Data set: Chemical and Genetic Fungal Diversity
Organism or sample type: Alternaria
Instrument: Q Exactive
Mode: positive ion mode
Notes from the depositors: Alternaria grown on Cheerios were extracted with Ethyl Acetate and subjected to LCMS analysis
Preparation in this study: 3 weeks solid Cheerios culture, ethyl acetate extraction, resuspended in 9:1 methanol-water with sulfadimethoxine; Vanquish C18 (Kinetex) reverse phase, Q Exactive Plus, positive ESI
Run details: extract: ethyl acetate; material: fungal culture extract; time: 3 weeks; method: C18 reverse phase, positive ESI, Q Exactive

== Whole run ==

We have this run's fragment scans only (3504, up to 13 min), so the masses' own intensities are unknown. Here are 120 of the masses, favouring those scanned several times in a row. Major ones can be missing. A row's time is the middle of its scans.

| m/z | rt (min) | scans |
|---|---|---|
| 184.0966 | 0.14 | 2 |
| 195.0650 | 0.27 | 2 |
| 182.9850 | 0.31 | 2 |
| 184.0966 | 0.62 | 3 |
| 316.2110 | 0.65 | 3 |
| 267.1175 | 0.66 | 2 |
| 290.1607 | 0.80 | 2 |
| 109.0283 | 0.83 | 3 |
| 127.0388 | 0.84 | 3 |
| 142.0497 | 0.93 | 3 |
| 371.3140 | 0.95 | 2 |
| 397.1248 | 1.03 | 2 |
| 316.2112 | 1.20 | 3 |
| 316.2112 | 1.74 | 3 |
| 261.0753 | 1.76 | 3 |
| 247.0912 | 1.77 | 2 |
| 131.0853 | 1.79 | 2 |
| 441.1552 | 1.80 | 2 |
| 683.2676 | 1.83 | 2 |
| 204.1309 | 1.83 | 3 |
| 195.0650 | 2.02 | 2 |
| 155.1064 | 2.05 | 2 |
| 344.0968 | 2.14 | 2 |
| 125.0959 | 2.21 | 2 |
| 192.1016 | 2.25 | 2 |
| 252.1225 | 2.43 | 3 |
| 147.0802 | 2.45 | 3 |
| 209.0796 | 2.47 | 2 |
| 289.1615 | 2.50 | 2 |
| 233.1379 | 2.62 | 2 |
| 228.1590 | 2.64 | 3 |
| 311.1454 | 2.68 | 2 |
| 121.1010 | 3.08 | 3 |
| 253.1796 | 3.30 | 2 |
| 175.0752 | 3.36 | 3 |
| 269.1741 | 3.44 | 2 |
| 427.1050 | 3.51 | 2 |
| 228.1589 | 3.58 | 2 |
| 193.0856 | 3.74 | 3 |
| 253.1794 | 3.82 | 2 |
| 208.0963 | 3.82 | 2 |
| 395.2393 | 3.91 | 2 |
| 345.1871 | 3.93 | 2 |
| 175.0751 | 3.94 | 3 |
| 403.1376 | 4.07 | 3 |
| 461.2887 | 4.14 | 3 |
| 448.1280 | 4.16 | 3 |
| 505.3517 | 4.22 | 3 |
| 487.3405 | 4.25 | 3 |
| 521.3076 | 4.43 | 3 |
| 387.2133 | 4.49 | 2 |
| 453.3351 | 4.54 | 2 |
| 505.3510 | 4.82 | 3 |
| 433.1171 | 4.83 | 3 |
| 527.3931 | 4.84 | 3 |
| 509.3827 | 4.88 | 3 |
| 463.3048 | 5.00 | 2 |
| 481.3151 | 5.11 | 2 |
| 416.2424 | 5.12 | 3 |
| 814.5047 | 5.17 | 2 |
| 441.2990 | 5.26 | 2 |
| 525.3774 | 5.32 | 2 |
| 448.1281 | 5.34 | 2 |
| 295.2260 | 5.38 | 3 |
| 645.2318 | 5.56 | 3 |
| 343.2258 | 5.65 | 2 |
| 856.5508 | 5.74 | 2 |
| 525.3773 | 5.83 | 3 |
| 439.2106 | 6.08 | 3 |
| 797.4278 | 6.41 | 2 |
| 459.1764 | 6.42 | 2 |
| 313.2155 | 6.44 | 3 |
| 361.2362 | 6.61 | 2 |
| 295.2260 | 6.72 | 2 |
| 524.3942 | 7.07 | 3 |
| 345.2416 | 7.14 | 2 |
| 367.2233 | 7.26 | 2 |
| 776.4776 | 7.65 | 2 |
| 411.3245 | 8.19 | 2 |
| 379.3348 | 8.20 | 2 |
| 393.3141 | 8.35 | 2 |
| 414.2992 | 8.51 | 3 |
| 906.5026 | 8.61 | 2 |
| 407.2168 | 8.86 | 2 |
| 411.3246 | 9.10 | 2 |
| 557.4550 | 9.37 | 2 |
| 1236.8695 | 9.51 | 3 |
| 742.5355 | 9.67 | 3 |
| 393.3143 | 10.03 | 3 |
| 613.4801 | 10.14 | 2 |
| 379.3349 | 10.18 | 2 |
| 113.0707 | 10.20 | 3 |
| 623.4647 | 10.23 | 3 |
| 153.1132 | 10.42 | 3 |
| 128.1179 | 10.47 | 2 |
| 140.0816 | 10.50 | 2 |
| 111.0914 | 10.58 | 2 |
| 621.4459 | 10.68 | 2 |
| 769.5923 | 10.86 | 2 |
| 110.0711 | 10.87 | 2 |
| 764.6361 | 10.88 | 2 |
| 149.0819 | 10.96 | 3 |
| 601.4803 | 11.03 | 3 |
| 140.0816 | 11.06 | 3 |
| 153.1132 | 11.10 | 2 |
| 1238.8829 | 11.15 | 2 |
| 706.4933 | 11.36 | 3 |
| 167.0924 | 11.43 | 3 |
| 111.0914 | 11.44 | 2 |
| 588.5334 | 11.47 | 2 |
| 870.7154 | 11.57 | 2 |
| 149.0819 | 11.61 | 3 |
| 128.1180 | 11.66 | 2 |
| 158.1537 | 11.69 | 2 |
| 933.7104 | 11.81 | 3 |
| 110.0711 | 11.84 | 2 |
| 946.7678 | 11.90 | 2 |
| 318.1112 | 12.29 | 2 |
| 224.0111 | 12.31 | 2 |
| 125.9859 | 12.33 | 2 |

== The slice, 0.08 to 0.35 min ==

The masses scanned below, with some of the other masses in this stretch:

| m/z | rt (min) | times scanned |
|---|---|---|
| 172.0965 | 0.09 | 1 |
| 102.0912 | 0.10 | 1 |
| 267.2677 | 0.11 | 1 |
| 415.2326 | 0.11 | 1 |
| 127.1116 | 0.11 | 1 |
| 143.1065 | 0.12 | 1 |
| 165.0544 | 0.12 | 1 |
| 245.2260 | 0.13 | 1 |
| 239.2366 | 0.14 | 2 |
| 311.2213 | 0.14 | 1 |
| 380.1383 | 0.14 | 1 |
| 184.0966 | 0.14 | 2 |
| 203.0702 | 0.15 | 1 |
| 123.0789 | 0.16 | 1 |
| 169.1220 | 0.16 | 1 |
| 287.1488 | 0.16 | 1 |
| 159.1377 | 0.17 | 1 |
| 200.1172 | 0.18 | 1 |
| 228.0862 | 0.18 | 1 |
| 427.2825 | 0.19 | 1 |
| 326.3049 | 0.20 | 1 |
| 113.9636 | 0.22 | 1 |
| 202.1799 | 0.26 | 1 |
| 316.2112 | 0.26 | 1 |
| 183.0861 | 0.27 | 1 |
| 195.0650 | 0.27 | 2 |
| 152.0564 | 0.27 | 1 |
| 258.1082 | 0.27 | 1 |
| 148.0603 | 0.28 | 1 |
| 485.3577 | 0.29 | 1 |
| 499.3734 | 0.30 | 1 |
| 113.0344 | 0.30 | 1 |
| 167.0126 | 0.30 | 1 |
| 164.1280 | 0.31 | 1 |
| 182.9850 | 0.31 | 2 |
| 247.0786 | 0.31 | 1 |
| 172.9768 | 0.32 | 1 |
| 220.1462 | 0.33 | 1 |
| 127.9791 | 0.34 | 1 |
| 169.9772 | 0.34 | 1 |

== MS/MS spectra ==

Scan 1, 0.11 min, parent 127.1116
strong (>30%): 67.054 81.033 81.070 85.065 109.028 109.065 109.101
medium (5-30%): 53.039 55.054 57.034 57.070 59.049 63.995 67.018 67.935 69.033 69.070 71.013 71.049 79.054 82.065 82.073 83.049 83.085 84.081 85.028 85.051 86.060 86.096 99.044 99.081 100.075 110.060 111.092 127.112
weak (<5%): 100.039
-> Ion C8H15O+, likely [M+H]+ of C8H14O; structure open. Confidence 0.98.
Assigned peaks: 53.039 C4H5+ loss of C4H10O; 55.054 C4H7+ loss of C4H8O; 57.034 C3H5O+ loss of C5H10; 57.070 C4H9+ loss of C4H6O; 59.049 C3H7O+ loss of C5H8; 67.054 C5H7+ loss of C3H8O; 69.033 C4H5O+ loss of C4H10; 69.070 C5H9+ loss of C3H6O; 71.049 C4H7O+ loss of C4H8; 79.054 C6H7+; 81.070 C6H9+ loss of C2H6O; 83.049 C5H7O+ loss of C3H8; 83.085 C6H11+ loss of C2H4O; 85.065 C5H9O+ loss of C3H6; 99.081 C6H11O+ loss of C2H4; 109.101 C8H13+ loss of H2O; 127.112 C8H15O+ (precursor)

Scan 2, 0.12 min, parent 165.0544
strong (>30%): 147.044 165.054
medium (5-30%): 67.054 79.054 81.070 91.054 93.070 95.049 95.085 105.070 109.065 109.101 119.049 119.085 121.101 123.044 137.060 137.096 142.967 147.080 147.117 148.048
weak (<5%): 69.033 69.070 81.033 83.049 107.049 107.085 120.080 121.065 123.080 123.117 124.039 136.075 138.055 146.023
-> Ion formula C9H9O3+; adduct and structure open. Confidence 1.00.
Assigned peaks: 67.054 C5H7+ loss of C4H2O3; 79.054 C6H7+ loss of C3H2O3; 81.070 C6H9+ loss of C3O3; 91.054 C7H7+ loss of C2H2O3; 93.070 C7H9+ loss of C2O3; 95.049 C6H7O+ loss of C3H2O2; 109.065 C7H9O+ loss of C2O2; 119.049 C8H7O+ loss of CH2O2; 123.044 C7H7O2+ loss of C2H2O; 137.060 C8H9O2+ loss of CO; 147.044 C9H7O2+ loss of H2O; 165.054 C9H9O3+ (precursor)

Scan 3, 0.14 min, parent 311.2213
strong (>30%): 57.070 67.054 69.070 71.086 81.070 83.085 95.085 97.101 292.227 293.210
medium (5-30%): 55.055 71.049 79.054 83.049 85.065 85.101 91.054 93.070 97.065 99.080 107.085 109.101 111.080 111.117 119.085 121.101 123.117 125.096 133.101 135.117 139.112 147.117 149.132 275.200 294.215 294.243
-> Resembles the [M+H]+ spectrum of FA 18:2;O (m/z 297.2424); the precursor differs by +O -H2. Formula C18H30O4, [M+H]+. Probably CH2 oxidized to a carbonyl; the site is not known. The link is tentative.
Assigned peaks: 55.055 C4H7+; 57.070 C4H9+; 67.054 C5H7+; 69.070 C5H9+; 71.049 C4H7O+; 71.086 C5H11+; 79.054 C6H7+; 81.070 C6H9+; 83.049 C5H7O+; 83.085 C6H11+; 85.065 C5H9O+; 85.101 C6H13+; 91.054 C7H7+; 93.070 C7H9+; 95.085 C7H11+; 97.065 C6H9O+; 97.101 C7H13+; 99.080 C6H11O+; 107.085 C8H11+; 109.101 C8H13+; 111.080 C7H11O+; 111.117 C8H15+; 119.085 C9H11+; 123.117 C9H15+; 125.096 C8H13O+; 133.101 C10H13+; 135.117 C10H15+; 139.112 C9H15O+; 147.117 C11H15+; 149.132 C11H17+; 275.200 C18H27O2+ loss of 2 H2O; 293.210 C18H29O3+ loss of H2O

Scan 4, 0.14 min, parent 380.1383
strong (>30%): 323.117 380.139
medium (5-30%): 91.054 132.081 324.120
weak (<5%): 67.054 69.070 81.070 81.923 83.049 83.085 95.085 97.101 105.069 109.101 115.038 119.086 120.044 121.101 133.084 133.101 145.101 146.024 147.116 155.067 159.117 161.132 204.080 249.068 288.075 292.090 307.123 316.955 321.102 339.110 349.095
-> Formula C24H17N3O2, ion [M+H]+. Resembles Benzomalvin B (CN1C(=O)c2ccccc2-n2c(nc3ccccc3c2=O)C1=Cc1ccccc1) but not peak for peak; possibly an isomer. Belongs to Organoheterocyclic compounds / Pyrimidodiazepines.
Assigned peaks: 91.054 C7H7+; 105.069 C8H9+; 120.044 C7H6NO+; 132.081 C9H10N+; 204.080 C15H10N+; 307.123 C22H15N2+ loss of C2H3NO2; 321.102 C22H13N2O+ loss of C2H5NO; 323.117 C22H15N2O+ loss of C2H3NO; 380.139 C24H18N3O2+ (precursor)

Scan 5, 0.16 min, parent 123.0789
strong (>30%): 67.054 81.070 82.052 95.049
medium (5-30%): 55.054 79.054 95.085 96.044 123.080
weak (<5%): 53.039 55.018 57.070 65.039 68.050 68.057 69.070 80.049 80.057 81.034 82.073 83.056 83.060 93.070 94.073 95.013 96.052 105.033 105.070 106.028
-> Ion formula C8H11O+; adduct and structure open. Confidence 0.92.
Assigned peaks: 55.054 C4H7+ loss of C4H4O; 67.054 C5H7+ loss of C3H4O; 79.054 C6H7+ loss of C2H4O; 81.070 C6H9+ loss of C2H2O; 95.049 C6H7O+ loss of C2H4; 95.085 C7H11+ loss of CO; 123.080 C8H11O+ (precursor)

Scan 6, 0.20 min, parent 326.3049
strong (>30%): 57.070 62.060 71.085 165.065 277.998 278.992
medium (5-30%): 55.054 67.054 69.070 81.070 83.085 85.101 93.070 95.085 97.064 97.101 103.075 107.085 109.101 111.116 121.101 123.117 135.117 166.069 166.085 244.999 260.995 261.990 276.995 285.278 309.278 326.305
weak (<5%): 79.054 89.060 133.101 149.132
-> [M+H]+ of NAE 18:1, C20H39NO2 (rule-based lipid annotation).
Assigned peaks: 55.054 C4H7+; 57.070 C4H9+; 62.060 C2H8NO+; 67.054 C5H7+; 69.070 C5H9+; 71.085 C5H11+; 81.070 C6H9+; 83.085 C6H11+; 85.101 C6H13+; 93.070 C7H9+; 95.085 C7H11+; 97.064 C6H9O+; 97.101 C7H13+; 103.075 C5H11O2+; 107.085 C8H11+; 109.101 C8H13+; 111.116 C8H15+; 123.117 C9H15+; 135.117 C10H15+; 285.278 C18H37O2+ loss of C2H3N; 309.278 C20H37O2+ loss of NH3; 326.305 C20H40NO2+ (precursor)

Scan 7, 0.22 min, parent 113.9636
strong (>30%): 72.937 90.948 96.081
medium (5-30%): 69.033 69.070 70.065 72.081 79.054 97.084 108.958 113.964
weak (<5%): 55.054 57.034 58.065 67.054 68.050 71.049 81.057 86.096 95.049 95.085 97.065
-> Likely iron adduct ion: FeC2H4NO+. A better scan would help confirm this. Confidence 0.95.

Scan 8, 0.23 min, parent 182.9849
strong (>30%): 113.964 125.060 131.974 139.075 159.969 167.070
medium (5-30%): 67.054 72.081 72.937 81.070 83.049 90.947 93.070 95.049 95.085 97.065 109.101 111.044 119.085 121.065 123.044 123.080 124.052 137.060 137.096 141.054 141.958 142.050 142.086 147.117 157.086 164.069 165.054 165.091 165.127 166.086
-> Likely iron adduct ion: FeC5H7N2O2+. Confidence 0.94.

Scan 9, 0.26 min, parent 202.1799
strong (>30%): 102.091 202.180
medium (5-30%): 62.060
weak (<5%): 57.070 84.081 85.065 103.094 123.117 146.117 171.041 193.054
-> [M+H]+ of C11H23NO2, probably 4-Hydroxy-1-(2-hydroxyethyl)-2,2,6,6-tetramethylpiperidine, CC1(C)CC(O)CC(C)(C)N1CCO. Confidence 0.78. Class: Piperidines.
Chance of each structure for C11H23NO2 [M+H]+: 4-Hydroxy-1-(2-hydroxyethyl)-2,2,6,6-tetramethylpiperidine, CC1(C)CC(O)CC(C)(C)N1CCO (78%); 1-(2-hydroxyethyl)-2,2,5,6-tetramethylpiperidin-4-ol, CC1C(O)CC(C)(C)N(CCO)C1C (4%); 1-(2-hydroxyethyl)-2,2,5,5-tetramethylpiperidin-4-ol, CC1(C)CN(CCO)C(C)(C)CC1O (4%); other (14%)
Assigned peaks: 62.060 C2H8NO+; 85.065 C5H9O+; 102.091 C5H12NO+; 123.117 C9H15+; 146.117 C7H16NO2+ loss of C4H8; 202.180 C11H24NO2+ (precursor)

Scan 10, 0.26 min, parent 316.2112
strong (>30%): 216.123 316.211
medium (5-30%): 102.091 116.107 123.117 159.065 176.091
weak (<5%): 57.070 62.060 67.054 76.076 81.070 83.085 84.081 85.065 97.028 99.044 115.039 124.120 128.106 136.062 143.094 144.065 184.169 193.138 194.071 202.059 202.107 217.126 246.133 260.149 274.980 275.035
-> Tentatively COC(=O)CCC(=O)OCCN1C(C)(C)CC(O)CC1(C)C (C16H29NO5, [M+H]+). Confidence 0.64.
Chance of each structure for C16H29NO5 [M+H]+: COC(=O)CCC(=O)OCCN1C(C)(C)CC(O)CC1(C)C (64%); C=C(CC(=O)OC)OOCCN1C(C)(C)CC(O)CC1(C)C (6%); COC(=O)CCC(=O)OCCN1C(C)(C)CCC(O)C1(C)C (3%); other (27%)
Assigned peaks: 81.070 C6H9+; 84.081 C5H10N+; 85.065 C5H9O+; 102.091 C5H12NO+; 115.039 C5H7O3+; 116.107 C6H14NO+; 123.117 C9H15+; 159.065 C7H11O4+; 176.091 C7H14NO4+; 216.123 C10H18NO4+; 316.211 C16H30NO5+ (precursor)

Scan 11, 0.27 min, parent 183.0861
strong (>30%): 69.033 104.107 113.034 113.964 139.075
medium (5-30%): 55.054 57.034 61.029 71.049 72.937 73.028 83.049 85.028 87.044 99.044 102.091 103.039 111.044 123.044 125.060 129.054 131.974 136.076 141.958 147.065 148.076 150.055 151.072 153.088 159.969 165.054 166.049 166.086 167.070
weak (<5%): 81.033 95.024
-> [M+H]+ of C6H14O6; a weak lead is Mannitol, OCC(O)C(O)C(O)C(O)CO or something close to it. Much of the strong signal is not assigned to this ion.

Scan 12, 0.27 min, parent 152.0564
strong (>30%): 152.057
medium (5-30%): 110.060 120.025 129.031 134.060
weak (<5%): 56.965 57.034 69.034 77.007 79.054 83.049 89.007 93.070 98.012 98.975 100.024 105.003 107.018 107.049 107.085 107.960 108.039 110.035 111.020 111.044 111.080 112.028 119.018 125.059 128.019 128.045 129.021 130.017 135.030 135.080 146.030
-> Ion formula C5H6N5O+; adduct and structure open.

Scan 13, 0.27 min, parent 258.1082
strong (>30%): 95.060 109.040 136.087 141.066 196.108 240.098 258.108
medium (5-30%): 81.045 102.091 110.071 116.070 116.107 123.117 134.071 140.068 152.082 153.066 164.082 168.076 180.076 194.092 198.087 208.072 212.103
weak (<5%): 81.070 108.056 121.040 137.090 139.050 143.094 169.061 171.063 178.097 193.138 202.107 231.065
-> Ion C10H16N3O5+, likely [M+H]+ of C10H15N3O5; structure open. Confidence 0.91.
Assigned peaks: 81.045 C4H5N2+; 95.060 C5H7N2+; 102.091 C5H12NO+; 109.040 C5H5N2O+; 110.071 C5H8N3+; 116.070 C5H10NO2+; 116.107 C6H14NO+; 123.117 C9H15+; 134.071 C7H8N3+; 136.087 C7H10N3+; 141.066 C6H9N2O2+; 152.082 C7H10N3O+; 153.066 C7H9N2O2+; 164.082 C8H10N3O+ loss of C2H6O4; 168.076 C7H10N3O2+ loss of C3H6O3; 169.061 C7H9N2O3+ loss of C3H7NO2; 180.076 C8H10N3O2+ loss of C2H6O3; 194.092 C9H12N3O2+ loss of CH2O2 + H2O; 196.108 C9H14N3O2+ loss of CH2O3; 198.087 C8H12N3O3+ loss of C2H4O2; 202.107 C9H16NO4+ loss of CN2O; 208.072 C9H10N3O3+; 212.103 C9H14N3O3+ loss of CH2O2; 240.098 C10H14N3O4+ loss of H2O; 258.108 C10H16N3O5+ (precursor)

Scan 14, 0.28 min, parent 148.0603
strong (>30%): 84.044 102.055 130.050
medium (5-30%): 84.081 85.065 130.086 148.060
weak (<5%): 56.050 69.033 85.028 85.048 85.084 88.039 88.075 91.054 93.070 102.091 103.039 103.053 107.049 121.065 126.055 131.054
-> glutamic acid, C5H9NO4, [M+H]+, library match (level 2). SMILES NC(CCC(=O)O)C(=O)O Isomers are not excluded.
Assigned peaks: 56.050 C3H6N+ loss of C2H4O4; 84.044 C4H6NO+ loss of CH2O2 + H2O; 85.028 C4H5O2+ loss of CH5NO2; 102.055 C4H8NO2+ loss of CH2O2; 130.050 C5H8NO3+ loss of H2O; 148.060 C5H10NO4+ (precursor)

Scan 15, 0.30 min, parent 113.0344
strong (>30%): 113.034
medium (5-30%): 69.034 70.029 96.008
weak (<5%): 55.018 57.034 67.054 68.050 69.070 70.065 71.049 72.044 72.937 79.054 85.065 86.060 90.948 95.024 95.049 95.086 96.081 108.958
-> [M+H]+ of C4H4N2O2, probably Uracil, O=c1cc[nH]c(=O)[nH]1. Confidence 0.77.
Chance of each structure for C4H4N2O2 [M+H]+: Uracil, O=c1cc[nH]c(=O)[nH]1 (77%); other (23%)
Assigned peaks: 70.029 C3H4NO+ loss of HNCO; 95.024 C4H3N2O+ loss of H2O; 96.008 C4H2NO2+ loss of NH3; 113.034 C4H5N2O2+ (precursor)

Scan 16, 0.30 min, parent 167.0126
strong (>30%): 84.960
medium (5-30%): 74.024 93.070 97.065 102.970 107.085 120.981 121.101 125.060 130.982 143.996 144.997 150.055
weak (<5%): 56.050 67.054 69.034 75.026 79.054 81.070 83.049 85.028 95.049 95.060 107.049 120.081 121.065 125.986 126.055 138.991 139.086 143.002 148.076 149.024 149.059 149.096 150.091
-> Reads as inorganic or metal-containing ion. A better scan would help confirm this. Confidence 0.78.

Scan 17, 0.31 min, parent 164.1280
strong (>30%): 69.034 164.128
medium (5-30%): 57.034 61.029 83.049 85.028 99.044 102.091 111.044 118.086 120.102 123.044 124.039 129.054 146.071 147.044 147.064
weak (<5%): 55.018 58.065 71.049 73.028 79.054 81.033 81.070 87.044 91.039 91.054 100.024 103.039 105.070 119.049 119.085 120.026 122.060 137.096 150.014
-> Best ion formula, uncertain: C7H18NO3+. Confidence 0.81.
Assigned peaks: 55.018 C3H3O+; 57.034 C3H5O+; 58.065 C3H8N+; 61.029 C2H5O2+; 69.034 C4H5O+; 71.049 C4H7O+; 73.028 C3H5O2+; 79.054 C6H7+; 81.033 C5H5O+; 81.070 C6H9+; 83.049 C5H7O+; 85.028 C4H5O2+; 87.044 C4H7O2+; 91.039 C3H7O3+ loss of C4H11N; 102.091 C5H12NO+ loss of C2H6O2; 118.086 C5H12NO2+ loss of C2H6O; 120.102 C5H14NO2+ loss of C2H4O; 164.128 C7H18NO3+ (precursor)

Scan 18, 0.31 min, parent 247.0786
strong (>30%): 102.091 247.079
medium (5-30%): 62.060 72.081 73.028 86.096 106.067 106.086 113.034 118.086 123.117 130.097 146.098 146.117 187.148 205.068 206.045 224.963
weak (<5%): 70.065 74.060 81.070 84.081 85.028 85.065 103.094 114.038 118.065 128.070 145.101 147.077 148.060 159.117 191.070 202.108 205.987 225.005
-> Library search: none. Formula: undetermined. Neutral losses: C2H2O to 205.068. Fragments with one fitting formula: 159.117 C12H15+, 145.101 C11H13+, 128.070 C6H10NO2+, 113.034 C4H5N2O2+, 85.065 C5H9O+, 85.028 C4H5O2+, 84.081 C5H10N+, 81.070 C6H9+, 74.060 C3H8NO+, 73.028 C3H5O2+, 72.081 C4H10N+, 70.065 C4H8N+, 62.060 C2H8NO+.

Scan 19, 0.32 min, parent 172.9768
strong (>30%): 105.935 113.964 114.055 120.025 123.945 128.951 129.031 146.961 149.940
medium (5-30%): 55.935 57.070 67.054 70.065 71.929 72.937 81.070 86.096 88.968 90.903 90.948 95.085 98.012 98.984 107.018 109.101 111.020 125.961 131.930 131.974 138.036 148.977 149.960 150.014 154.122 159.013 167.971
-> Reads as inorganic or metal-containing ion. Confidence 0.80.

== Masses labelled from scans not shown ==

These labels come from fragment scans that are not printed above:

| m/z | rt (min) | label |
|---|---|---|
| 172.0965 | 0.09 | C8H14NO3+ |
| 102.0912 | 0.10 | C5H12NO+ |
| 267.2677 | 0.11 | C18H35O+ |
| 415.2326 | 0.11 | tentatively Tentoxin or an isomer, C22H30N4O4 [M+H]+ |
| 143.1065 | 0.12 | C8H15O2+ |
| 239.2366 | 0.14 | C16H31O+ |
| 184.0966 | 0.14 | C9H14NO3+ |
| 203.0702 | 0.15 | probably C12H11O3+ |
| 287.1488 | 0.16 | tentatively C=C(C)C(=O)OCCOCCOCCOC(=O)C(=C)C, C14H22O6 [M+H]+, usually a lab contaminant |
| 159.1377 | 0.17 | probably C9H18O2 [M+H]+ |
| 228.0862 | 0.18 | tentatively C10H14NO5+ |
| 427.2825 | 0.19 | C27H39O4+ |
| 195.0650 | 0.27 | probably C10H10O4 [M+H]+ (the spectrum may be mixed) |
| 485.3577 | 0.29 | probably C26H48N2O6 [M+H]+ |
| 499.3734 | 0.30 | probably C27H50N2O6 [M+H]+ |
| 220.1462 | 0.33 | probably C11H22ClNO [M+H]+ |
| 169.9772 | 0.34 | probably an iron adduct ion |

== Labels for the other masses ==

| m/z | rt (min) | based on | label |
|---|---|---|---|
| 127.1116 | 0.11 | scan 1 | probably C8H14O [M+H]+ |
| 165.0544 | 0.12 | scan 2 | C9H9O3+ |
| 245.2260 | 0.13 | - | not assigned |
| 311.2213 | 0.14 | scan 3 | probably C18H30O4 [M+H]+ |
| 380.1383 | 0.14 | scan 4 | tentatively Benzomalvin B or an isomer, C24H17N3O2 [M+H]+ |
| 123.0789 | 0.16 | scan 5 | C8H11O+ |
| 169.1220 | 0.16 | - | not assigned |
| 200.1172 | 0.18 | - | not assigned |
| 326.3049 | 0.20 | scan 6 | NAE 18:1, C20H39NO2 [M+H]+ |
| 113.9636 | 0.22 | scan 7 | probably an iron adduct ion |
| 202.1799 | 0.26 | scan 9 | likely 4-Hydroxy-1-(2-hydroxyethyl)-2,2,6,6-tetramethylpiperidine, C11H23NO2 [M+H]+, usually a lab contaminant |
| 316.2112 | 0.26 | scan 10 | tentatively COC(=O)CCC(=O)OCCN1C(C)(C)CC(O)CC1(C)C, C16H29NO5 [M+H]+, usually a lab contaminant |
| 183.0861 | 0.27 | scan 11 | tentatively Mannitol or an isomer, C6H14O6 [M+H]+ (the spectrum may be mixed) |
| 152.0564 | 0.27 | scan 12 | probably C5H6N5O+ |
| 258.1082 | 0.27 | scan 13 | probably C10H15N3O5 [M+H]+ |
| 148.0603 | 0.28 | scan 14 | putatively glutamic acid, C5H9NO4 [M+H]+ |
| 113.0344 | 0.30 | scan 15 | likely Uracil, C4H4N2O2 [M+H]+ |
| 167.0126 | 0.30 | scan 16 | probably an inorganic or metal-containing ion |
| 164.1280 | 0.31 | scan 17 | tentatively C7H18NO3+ |
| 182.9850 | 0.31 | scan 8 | probably an iron adduct ion |
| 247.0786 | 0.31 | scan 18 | not assigned |
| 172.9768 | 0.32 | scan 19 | probably an inorganic or metal-containing ion |
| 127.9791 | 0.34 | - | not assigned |